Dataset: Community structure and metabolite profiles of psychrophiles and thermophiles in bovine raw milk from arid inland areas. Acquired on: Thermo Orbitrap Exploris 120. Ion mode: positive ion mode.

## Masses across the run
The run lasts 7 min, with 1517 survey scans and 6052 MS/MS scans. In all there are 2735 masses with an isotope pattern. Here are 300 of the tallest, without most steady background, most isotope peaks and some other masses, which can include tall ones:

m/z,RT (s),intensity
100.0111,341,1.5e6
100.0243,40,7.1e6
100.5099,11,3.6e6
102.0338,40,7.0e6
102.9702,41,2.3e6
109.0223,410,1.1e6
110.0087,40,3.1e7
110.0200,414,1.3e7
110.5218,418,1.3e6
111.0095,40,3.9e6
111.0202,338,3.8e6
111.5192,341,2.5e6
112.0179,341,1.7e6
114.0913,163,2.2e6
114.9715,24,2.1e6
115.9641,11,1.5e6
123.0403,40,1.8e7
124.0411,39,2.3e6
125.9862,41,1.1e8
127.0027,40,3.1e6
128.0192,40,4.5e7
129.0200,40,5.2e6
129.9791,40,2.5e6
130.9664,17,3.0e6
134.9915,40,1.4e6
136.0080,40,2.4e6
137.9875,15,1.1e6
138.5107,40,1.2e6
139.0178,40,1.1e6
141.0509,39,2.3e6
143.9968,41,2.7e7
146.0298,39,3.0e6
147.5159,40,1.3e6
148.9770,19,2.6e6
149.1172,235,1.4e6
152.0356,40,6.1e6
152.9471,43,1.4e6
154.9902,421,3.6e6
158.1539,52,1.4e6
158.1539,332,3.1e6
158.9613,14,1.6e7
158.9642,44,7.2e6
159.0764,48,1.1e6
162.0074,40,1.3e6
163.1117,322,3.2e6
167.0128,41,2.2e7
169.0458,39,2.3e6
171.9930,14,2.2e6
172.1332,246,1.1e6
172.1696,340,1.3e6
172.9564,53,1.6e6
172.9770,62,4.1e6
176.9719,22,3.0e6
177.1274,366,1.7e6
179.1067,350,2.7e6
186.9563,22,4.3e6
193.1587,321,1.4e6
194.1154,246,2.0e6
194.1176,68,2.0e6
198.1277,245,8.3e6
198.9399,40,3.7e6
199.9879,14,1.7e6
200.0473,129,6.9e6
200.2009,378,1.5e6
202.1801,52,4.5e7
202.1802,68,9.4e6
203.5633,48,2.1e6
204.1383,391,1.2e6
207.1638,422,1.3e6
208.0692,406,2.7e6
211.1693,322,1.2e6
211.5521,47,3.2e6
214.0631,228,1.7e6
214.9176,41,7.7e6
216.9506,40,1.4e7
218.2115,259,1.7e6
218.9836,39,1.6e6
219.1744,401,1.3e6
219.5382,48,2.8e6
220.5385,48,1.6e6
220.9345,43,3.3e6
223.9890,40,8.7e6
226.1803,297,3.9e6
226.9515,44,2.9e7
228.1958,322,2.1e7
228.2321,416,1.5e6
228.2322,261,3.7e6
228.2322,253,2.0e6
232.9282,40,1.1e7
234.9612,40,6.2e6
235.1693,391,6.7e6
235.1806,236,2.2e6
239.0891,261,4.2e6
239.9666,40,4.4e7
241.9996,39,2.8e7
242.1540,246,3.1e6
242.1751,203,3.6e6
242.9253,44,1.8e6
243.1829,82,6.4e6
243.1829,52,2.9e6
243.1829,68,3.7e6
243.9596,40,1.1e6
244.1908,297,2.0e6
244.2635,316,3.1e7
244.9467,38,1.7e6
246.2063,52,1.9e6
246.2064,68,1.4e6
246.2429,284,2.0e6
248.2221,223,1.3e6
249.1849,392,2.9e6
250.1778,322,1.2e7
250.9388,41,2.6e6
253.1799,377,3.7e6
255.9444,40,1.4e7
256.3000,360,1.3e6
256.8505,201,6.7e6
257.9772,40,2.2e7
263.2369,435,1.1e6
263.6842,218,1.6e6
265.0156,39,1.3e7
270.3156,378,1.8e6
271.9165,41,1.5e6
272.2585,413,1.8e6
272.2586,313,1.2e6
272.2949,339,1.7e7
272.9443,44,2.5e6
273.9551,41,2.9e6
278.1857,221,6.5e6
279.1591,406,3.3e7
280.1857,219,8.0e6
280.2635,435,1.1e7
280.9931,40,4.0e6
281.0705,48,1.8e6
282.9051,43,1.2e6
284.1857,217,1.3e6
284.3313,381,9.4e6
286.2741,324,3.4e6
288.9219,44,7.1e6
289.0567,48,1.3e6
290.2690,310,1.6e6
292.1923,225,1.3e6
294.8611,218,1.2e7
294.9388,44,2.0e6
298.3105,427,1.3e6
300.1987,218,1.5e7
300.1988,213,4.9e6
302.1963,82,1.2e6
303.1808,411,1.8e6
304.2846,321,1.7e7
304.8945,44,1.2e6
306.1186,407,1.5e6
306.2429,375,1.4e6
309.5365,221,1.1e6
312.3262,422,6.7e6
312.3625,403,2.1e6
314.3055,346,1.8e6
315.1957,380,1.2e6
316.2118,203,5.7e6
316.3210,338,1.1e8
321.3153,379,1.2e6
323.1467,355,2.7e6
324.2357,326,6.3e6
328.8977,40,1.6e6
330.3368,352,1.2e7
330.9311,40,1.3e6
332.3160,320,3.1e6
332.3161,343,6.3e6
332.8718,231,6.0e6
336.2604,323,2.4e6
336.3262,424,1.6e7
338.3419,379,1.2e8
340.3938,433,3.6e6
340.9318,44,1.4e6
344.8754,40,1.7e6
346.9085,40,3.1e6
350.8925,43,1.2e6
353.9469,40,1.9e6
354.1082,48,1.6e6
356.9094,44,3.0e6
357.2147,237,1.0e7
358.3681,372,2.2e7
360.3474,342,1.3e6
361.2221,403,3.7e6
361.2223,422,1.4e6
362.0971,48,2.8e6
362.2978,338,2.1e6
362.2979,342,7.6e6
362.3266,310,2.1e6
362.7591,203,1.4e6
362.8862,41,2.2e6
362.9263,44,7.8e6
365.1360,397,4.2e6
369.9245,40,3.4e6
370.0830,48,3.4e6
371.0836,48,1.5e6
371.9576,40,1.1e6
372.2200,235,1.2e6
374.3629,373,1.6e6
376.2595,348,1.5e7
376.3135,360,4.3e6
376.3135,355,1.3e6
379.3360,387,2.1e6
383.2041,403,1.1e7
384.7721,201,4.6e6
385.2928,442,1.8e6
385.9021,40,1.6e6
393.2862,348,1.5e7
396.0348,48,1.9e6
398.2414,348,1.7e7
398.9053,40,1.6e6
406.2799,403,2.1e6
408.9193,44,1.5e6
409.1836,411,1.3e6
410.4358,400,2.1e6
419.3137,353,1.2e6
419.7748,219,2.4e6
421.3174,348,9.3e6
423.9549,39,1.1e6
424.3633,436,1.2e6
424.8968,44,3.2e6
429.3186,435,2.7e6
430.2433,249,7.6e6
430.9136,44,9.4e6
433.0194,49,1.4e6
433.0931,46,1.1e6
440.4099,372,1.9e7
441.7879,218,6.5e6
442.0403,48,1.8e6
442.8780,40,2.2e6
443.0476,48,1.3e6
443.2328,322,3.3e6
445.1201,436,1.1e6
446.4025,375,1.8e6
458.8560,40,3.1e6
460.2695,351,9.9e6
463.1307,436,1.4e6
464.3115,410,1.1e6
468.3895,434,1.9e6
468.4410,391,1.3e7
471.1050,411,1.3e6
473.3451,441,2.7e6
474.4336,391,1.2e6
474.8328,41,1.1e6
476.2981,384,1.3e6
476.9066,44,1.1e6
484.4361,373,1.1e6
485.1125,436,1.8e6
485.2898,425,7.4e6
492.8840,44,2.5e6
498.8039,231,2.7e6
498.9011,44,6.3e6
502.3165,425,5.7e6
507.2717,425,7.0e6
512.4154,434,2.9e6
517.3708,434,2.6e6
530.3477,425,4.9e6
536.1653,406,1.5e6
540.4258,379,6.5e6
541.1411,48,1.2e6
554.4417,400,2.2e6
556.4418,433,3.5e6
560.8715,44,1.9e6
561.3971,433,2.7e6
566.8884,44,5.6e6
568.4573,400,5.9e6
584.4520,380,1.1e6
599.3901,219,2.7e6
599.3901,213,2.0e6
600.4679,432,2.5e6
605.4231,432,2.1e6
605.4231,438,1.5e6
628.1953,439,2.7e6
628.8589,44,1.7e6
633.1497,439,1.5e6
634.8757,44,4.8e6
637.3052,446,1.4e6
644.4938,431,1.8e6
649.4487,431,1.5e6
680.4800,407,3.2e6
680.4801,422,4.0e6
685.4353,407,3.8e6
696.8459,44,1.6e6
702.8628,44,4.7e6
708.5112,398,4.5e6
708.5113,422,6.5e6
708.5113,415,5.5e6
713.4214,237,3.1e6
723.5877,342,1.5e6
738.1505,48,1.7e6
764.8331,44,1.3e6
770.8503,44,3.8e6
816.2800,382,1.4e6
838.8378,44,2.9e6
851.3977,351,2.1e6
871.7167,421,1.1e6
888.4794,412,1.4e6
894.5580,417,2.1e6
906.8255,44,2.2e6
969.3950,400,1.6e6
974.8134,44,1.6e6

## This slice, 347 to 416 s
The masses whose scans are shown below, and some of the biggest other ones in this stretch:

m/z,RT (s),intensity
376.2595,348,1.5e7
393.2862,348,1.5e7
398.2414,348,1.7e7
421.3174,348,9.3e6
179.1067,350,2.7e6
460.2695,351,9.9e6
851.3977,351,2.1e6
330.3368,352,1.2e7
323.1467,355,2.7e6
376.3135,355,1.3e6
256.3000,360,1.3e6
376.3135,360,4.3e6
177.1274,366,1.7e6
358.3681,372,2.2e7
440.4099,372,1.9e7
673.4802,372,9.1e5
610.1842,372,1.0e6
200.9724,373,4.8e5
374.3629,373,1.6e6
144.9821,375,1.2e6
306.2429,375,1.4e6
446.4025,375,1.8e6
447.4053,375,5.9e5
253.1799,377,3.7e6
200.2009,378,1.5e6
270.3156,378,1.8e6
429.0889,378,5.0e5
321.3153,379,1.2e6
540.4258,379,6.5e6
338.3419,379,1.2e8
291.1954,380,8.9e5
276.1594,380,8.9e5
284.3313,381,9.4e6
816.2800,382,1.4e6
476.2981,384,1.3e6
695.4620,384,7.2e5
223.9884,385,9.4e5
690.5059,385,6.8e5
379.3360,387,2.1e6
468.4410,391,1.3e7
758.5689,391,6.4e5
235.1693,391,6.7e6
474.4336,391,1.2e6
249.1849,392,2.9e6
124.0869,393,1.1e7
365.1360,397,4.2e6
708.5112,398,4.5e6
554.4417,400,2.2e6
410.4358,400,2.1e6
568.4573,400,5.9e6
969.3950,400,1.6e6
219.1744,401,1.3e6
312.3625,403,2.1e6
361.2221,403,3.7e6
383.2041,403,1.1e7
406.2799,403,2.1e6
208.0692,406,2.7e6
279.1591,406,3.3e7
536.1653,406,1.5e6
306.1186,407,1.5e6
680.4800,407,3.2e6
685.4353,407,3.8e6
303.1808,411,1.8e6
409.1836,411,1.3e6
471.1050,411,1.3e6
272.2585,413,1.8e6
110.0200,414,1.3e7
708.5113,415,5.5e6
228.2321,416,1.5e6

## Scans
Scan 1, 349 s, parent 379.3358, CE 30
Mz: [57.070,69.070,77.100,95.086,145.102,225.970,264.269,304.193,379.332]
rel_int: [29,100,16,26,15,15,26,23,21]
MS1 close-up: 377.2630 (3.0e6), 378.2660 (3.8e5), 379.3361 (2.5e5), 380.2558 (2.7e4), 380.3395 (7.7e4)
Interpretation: Fragments: 145.102 C11H13+, 95.086 C7H11+, 69.070 C5H9+, 57.070 C4H9+. [M+H-H2O]+ of C28H44O; a weak lead is Ergosterol, CC(C)C(C)C=CC(C)C1CCC2C3=CC=C4CC(O)CCC4(C)C3CCC21C or something close to it.
Ranked candidates:
- Ergosterol, CC(C)C(C)C=CC(C)C1CCC2C3=CC=C4CC(O)CCC4(C)C3CCC21C as [M+H-H2O]+: 0.42
- [(4Z,6Z)-5,6,7-tripropyltrideca-4,6-dien-8-yn-4-yl]benzene, CCCCC#CC(CCC)=C(CCC)C(CCC)=C(CCC)c1ccccc1 as [M+H]+: 0.04
- none of these: 0.54

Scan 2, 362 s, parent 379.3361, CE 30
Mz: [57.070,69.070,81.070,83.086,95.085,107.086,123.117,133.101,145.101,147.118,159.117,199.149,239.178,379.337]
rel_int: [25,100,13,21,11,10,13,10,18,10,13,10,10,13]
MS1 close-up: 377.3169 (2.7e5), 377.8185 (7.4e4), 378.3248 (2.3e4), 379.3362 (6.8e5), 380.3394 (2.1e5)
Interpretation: Composition C28H43+; not identified further. Likely class: Steroids and steroid derivatives.
Ranked candidates:
- Ergosterol, CC(C)C(C)C=CC(C)C1CCC2C3=CC=C4CC(O)CCC4(C)C3CCC21C as [M+H-H2O]+: 0.26
- CC(C)C(C)C=CC(C)C1CCC2C3C(O)C=C4CC(O)CCC4(C)C3CCC12C as [M+H-2H2O]+: 0.08
- CC1=C(C=CC2=CCCC3(C)C2CCC3C(C)C=CC(C)C(C)C)CC(O)CC1 as [M+H-H2O]+: 0.04
- ergosta-7,22-diene-3beta,6beta-diol, CC(C)C(C)C=CC(C)C1CCC2C3=CC(O)C4CC(O)CCC4(C)C3CCC21C as [M+H-2H2O]+: 0.03
- none of these: 0.59

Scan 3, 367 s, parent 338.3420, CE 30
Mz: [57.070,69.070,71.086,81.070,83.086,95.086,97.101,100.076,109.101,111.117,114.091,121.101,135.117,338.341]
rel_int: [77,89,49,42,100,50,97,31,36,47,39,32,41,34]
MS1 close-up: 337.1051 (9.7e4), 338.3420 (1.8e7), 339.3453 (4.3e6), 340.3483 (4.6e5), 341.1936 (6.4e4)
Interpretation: Ion C22H44NO+, likely [M+H]+ of C22H43NO; structure open. Likely class: Fatty Acyls.

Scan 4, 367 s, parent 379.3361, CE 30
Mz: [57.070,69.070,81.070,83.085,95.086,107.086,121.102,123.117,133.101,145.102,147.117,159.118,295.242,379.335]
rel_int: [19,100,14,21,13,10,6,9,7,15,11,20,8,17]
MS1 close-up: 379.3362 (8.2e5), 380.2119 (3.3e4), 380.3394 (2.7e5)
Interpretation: Composition C28H43+; not identified further. Likely class: Steroids and steroid derivatives.

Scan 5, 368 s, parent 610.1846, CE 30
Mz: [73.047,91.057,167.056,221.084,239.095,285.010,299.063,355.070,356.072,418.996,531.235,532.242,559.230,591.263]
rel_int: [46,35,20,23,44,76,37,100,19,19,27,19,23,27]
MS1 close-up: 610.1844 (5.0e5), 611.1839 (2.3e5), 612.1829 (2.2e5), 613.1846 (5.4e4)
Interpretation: Reads as siloxane background ion.

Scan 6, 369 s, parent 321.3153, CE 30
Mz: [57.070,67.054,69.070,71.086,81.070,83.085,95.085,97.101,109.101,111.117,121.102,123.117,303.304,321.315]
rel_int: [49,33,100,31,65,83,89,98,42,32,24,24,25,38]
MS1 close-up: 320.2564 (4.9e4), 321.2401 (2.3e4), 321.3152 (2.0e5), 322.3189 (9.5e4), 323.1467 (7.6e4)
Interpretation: Appears at about the same time as scan 3, and the two masses fit one molecule, C22H43NO, as [M+H]+ there and [M+H-NH3]+ here. So this ion is probably C22H41O+.

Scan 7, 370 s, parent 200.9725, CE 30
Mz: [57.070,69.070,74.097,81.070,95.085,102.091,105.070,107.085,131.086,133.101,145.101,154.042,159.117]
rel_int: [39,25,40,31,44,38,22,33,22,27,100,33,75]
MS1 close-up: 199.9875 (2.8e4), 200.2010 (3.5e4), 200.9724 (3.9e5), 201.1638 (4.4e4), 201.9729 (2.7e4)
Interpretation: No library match. Formula: undetermined.

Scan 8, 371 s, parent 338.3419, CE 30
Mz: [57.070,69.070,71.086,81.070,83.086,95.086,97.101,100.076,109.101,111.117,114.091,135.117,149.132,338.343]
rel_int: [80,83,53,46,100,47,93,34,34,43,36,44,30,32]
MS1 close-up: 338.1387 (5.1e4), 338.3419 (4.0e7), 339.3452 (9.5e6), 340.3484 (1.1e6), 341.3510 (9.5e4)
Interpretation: Ion C22H44NO+, likely [M+H]+ of C22H43NO; structure open. Likely class: Fatty Acyls.

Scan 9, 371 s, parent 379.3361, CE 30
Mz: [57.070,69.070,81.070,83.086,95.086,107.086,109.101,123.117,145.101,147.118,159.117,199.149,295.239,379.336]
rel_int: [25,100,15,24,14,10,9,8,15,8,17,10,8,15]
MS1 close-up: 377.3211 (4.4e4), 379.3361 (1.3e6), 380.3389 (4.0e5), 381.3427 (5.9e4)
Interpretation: Assigned ions: 159.117 C12H15+, 83.086 C6H11+, 69.070 C5H9+, 57.070 C4H9+. Composition C28H43+; not identified further. Likely class: Steroids and steroid derivatives.
Ranked candidates:
- Ergosterol, CC(C)C(C)C=CC(C)C1CCC2C3=CC=C4CC(O)CCC4(C)C3CCC21C as [M+H-H2O]+: 0.26
- CC(C)C(C)C=CC(C)C1CCC2C3C(O)C=C4CC(O)CCC4(C)C3CCC12C as [M+H-2H2O]+: 0.08
- CC1=C(C=CC2=CCCC3(C)C2CCC3C(C)C=CC(C)C(C)C)CC(O)CC1 as [M+H-H2O]+: 0.04
- ergosta-7,22-diene-3beta,6beta-diol, CC(C)C(C)C=CC(C)C1CCC2C3=CC(O)C4CC(O)CCC4(C)C3CCC21C as [M+H-2H2O]+: 0.03
- none of these: 0.59

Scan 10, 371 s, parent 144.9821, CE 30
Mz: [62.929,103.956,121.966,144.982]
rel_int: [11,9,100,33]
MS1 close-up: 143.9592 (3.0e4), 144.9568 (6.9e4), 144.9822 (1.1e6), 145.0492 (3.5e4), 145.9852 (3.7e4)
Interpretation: Reads as inorganic or metal-containing ion.

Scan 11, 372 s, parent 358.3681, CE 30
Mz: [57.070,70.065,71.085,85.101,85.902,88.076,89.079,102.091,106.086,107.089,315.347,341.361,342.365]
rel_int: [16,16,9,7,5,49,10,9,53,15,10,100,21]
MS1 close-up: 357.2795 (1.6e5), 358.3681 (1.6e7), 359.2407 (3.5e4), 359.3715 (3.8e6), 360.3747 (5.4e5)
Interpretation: Fragment formulas: 85.101 C6H13+, 71.085 C5H11+, 57.070 C4H9+. Composition C22H48NO2+; not identified further. Much of the strong signal is not assigned to this ion.

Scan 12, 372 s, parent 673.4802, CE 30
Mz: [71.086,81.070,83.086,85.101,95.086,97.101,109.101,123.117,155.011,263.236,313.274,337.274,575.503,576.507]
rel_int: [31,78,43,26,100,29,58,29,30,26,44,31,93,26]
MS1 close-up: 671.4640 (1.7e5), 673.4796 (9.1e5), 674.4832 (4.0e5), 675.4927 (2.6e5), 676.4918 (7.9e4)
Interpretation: Ion C37H70O8P+, likely [M+H]+ of C37H69O8P; structure open. Likely class: Glycerophospholipids.

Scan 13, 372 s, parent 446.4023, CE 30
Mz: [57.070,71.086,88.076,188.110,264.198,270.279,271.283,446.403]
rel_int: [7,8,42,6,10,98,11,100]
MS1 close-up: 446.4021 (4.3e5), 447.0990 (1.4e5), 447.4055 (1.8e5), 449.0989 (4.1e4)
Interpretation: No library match. Ranked ion formulas (unconfirmed): C26H56NO2S+, score 0.41. Low-mass fragments fit 88.076 C4H10NO+, 71.086 C5H11+, 57.070 C4H9+.

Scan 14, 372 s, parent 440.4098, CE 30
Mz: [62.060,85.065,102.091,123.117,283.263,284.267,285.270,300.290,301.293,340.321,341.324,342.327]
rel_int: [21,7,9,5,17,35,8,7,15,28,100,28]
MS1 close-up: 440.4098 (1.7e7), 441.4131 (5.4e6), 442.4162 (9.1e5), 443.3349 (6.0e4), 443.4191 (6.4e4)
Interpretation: Tentative composition C27H54NO3+. Much of the strong signal is not assigned to this ion.

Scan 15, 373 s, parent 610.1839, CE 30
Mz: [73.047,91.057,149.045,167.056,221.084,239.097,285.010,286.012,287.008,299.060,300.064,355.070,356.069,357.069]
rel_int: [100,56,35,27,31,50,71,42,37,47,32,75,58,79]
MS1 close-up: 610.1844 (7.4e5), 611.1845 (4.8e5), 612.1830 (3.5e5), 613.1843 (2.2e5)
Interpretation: Reads as siloxane background ion.

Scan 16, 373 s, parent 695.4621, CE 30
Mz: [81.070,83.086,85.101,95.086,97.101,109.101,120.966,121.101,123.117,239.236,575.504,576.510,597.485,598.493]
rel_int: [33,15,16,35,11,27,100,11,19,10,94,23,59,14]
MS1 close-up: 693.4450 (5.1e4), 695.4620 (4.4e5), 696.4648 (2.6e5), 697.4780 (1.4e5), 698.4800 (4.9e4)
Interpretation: Composition C37H69NaO8P+; not identified further. Likely class: Glycerophospholipids.

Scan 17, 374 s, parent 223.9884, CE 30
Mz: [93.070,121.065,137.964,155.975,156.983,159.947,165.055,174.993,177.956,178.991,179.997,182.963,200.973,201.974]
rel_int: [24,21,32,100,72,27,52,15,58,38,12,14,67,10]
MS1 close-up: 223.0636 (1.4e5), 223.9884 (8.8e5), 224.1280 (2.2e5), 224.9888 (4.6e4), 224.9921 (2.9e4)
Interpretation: Reads as inorganic or metal-containing ion.

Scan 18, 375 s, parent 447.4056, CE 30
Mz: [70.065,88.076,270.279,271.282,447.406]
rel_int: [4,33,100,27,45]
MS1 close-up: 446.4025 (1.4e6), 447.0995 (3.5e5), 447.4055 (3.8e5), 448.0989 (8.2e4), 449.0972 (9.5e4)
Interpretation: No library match. Ranked ion formulas (unconfirmed): C27H51N4O+, score 0.86. Top candidate: [M+H]+ of C27H50N4O. Low-mass fragments fit 88.076 C4H10NO+. The spectrum may be mixed.

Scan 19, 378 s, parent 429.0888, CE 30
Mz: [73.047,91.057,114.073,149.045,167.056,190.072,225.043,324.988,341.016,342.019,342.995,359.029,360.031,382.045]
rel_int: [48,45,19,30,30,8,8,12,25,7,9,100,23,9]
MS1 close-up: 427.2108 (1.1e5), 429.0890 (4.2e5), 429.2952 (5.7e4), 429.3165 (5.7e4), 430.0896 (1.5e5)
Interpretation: Reads as siloxane background ion.

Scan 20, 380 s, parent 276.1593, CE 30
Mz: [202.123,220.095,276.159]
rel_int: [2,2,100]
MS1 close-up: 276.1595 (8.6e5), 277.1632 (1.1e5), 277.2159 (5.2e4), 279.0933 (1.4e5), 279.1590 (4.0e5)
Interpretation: Ion C16H22NO3+, likely [M+H]+ of C16H21NO3; structure open.

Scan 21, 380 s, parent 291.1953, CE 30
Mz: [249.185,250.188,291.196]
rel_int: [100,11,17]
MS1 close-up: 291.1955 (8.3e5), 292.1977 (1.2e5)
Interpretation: Composition C18H27O3+; not identified further. This scan alone may not settle the call.

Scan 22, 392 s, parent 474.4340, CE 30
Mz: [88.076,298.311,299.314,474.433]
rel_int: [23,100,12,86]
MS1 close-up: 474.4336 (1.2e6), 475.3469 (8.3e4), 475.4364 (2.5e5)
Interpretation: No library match. Ranked ion formulas (unconfirmed): C28H60NO2S+, score 0.12. Low-mass fragments fit 88.076 C4H10NO+.

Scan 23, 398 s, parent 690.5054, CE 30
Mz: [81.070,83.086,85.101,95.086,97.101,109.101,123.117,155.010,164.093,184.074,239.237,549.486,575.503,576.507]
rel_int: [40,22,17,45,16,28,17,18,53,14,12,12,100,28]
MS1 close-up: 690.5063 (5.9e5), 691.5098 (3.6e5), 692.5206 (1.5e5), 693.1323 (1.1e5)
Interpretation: Peaks explained: 109.101 C8H13+, 95.086 C7H11+, 83.086 C6H11+, 81.070 C6H9+. Composition C37H73NO8P+; not identified further. Likely class: Glycerophospholipids.

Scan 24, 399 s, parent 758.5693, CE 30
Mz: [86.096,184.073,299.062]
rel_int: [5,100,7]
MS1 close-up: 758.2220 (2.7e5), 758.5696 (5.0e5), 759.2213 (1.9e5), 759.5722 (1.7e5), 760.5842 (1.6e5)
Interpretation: Peaks explained: 184.073 C5H15NO4P+, 86.096 C5H12N+. PC 34:2, C42H80NO8P, [M+H]+; phosphatidylcholine by its class-specific fragments.

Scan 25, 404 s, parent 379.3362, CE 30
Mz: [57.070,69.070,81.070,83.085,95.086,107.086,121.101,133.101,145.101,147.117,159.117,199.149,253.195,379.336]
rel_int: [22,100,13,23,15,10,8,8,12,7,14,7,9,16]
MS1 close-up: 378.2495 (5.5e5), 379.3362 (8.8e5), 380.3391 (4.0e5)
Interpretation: Peaks explained: 83.085 C6H11+, 69.070 C5H9+. Composition C28H43+; not identified further. Likely class: Steroids and steroid derivatives.
Ranked candidates:
- Ergosterol, CC(C)C(C)C=CC(C)C1CCC2C3=CC=C4CC(O)CCC4(C)C3CCC21C as [M+H-H2O]+: 0.26
- CC(C)C(C)C=CC(C)C1CCC2C3C(O)C=C4CC(O)CCC4(C)C3CCC12C as [M+H-2H2O]+: 0.08
- CC1=C(C=CC2=CCCC3(C)C2CCC3C(C)C=CC(C)C(C)C)CC(O)CC1 as [M+H-H2O]+: 0.04
- ergosta-7,22-diene-3beta,6beta-diol, CC(C)C(C)C=CC(C)C1CCC2C3=CC(O)C4CC(O)CCC4(C)C3CCC21C as [M+H-2H2O]+: 0.03
- none of these: 0.59

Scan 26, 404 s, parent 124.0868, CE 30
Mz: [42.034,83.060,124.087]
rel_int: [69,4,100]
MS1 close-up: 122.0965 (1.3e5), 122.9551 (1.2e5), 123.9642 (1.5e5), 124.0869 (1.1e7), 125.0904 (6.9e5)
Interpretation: Ion C6H10N3+, likely [M+H]+ of C6H9N3; structure open.
Ranked candidates for C6H9N3 [M+H]+:
- 2,4,6-trimethyl-1,3,5-triazine, Cc1nc(C)nc(C)n1: 0.43
- 3,3'-Iminobispropanenitrile, N#CCCNCCC#N: 0.10
- 2,5-dimethylpyrimidin-4-amine, Cc1ncc(C)c(N)n1: 0.03
- none of these: 0.44

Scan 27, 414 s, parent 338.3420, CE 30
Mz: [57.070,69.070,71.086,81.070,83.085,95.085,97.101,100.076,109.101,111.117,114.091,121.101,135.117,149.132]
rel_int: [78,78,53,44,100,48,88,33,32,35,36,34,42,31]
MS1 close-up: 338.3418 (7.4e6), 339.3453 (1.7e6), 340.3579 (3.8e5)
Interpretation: Peaks explained: 97.101 C7H13+, 83.085 C6H11+, 57.070 C4H9+. Ion C22H44NO+, likely [M+H]+ of C22H43NO; structure open. Likely class: Fatty Acyls.

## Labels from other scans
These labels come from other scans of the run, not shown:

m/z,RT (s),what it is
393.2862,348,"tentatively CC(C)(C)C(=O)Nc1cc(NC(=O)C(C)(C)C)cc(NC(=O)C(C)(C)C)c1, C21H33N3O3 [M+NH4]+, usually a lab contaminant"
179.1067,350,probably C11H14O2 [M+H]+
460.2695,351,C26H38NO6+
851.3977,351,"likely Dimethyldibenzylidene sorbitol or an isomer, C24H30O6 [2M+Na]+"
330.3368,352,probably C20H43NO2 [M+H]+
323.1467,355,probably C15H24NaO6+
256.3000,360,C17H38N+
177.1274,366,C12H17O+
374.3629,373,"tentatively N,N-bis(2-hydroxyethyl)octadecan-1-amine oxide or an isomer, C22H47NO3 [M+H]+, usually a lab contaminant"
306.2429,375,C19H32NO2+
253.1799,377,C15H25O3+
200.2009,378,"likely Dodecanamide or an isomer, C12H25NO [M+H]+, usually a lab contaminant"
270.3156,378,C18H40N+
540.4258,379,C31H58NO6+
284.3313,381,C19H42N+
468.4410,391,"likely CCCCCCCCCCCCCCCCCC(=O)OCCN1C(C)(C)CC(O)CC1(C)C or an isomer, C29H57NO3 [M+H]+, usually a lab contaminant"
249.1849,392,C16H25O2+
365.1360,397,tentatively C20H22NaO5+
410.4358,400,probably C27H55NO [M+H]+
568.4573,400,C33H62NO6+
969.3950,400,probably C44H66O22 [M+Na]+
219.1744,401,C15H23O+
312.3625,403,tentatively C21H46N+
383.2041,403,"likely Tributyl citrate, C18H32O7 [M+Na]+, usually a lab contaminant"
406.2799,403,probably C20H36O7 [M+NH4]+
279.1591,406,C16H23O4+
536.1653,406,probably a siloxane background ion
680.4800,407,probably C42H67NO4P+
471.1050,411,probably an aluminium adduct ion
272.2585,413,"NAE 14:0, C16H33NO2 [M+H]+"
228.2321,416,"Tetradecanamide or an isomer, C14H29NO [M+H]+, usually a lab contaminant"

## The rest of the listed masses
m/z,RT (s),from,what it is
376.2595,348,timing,"probably [M+H]+ of the molecule that gives 393.2862 (C21H33N3O3), usually a lab contaminant"
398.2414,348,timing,"probably [M+Na]+ of the molecule that gives 393.2862 (C21H33N3O3), usually a lab contaminant"
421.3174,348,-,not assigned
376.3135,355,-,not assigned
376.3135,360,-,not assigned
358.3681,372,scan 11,probably C22H48NO2+ (the spectrum may be mixed)
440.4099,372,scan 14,tentatively C27H54NO3+ (the spectrum may be mixed)
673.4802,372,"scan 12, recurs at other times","probably C37H69O8P [M+H]+ (perhaps background, or a peak's tail)"
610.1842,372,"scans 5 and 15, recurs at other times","probably a siloxane background ion (perhaps background, or a peak's tail)"
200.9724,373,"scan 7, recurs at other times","not assigned (perhaps background, or a peak's tail)"
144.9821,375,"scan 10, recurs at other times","probably an inorganic or metal-containing ion (perhaps background, or a peak's tail)"
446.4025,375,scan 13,not assigned
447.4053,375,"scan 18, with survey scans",probably an isotope peak of 446.4025
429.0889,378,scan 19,probably a siloxane background ion
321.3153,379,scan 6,C22H41O+
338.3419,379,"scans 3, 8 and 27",probably C22H43NO [M+H]+
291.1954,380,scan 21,probably C18H27O3+
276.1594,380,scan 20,probably C16H21NO3 [M+H]+
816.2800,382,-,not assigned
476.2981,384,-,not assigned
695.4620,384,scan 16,C37H69NaO8P+
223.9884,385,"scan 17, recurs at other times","probably an inorganic or metal-containing ion (perhaps background, or a peak's tail)"
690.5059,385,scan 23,C37H73NO8P+
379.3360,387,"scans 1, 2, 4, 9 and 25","tentatively Ergosterol or an isomer, C28H44O [M+H-H2O]+"
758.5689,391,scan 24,"PC 34:2, C42H80NO8P [M+H]+"
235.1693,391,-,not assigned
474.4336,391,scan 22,not assigned
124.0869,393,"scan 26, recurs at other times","probably C6H9N3 [M+H]+ (perhaps background, or a peak's tail)"
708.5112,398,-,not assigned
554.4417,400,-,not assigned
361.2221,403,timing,"probably [M+H]+ of the molecule that gives 383.2041 (likely Tributyl citrate), usually a lab contaminant"
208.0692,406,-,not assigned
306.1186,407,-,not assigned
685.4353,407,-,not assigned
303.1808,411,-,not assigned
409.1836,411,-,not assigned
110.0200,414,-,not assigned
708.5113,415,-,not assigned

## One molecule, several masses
- At 348 s, 3 masses probably come from one molecule, tentatively CC(C)(C)C(=O)Nc1cc(NC(=O)C(C)(C)C)cc(NC(=O)C(C)(C)C)c1 (C21H33N3O3), usually a lab contaminant: 393.2862 [M+NH4]+, 376.2595 [M+H]+ and 398.2414 [M+Na]+.
- At 403 s, 2 masses probably come from one molecule, likely Tributyl citrate (C18H32O7), usually a lab contaminant: 383.2041 [M+Na]+ and 361.2221 [M+H]+.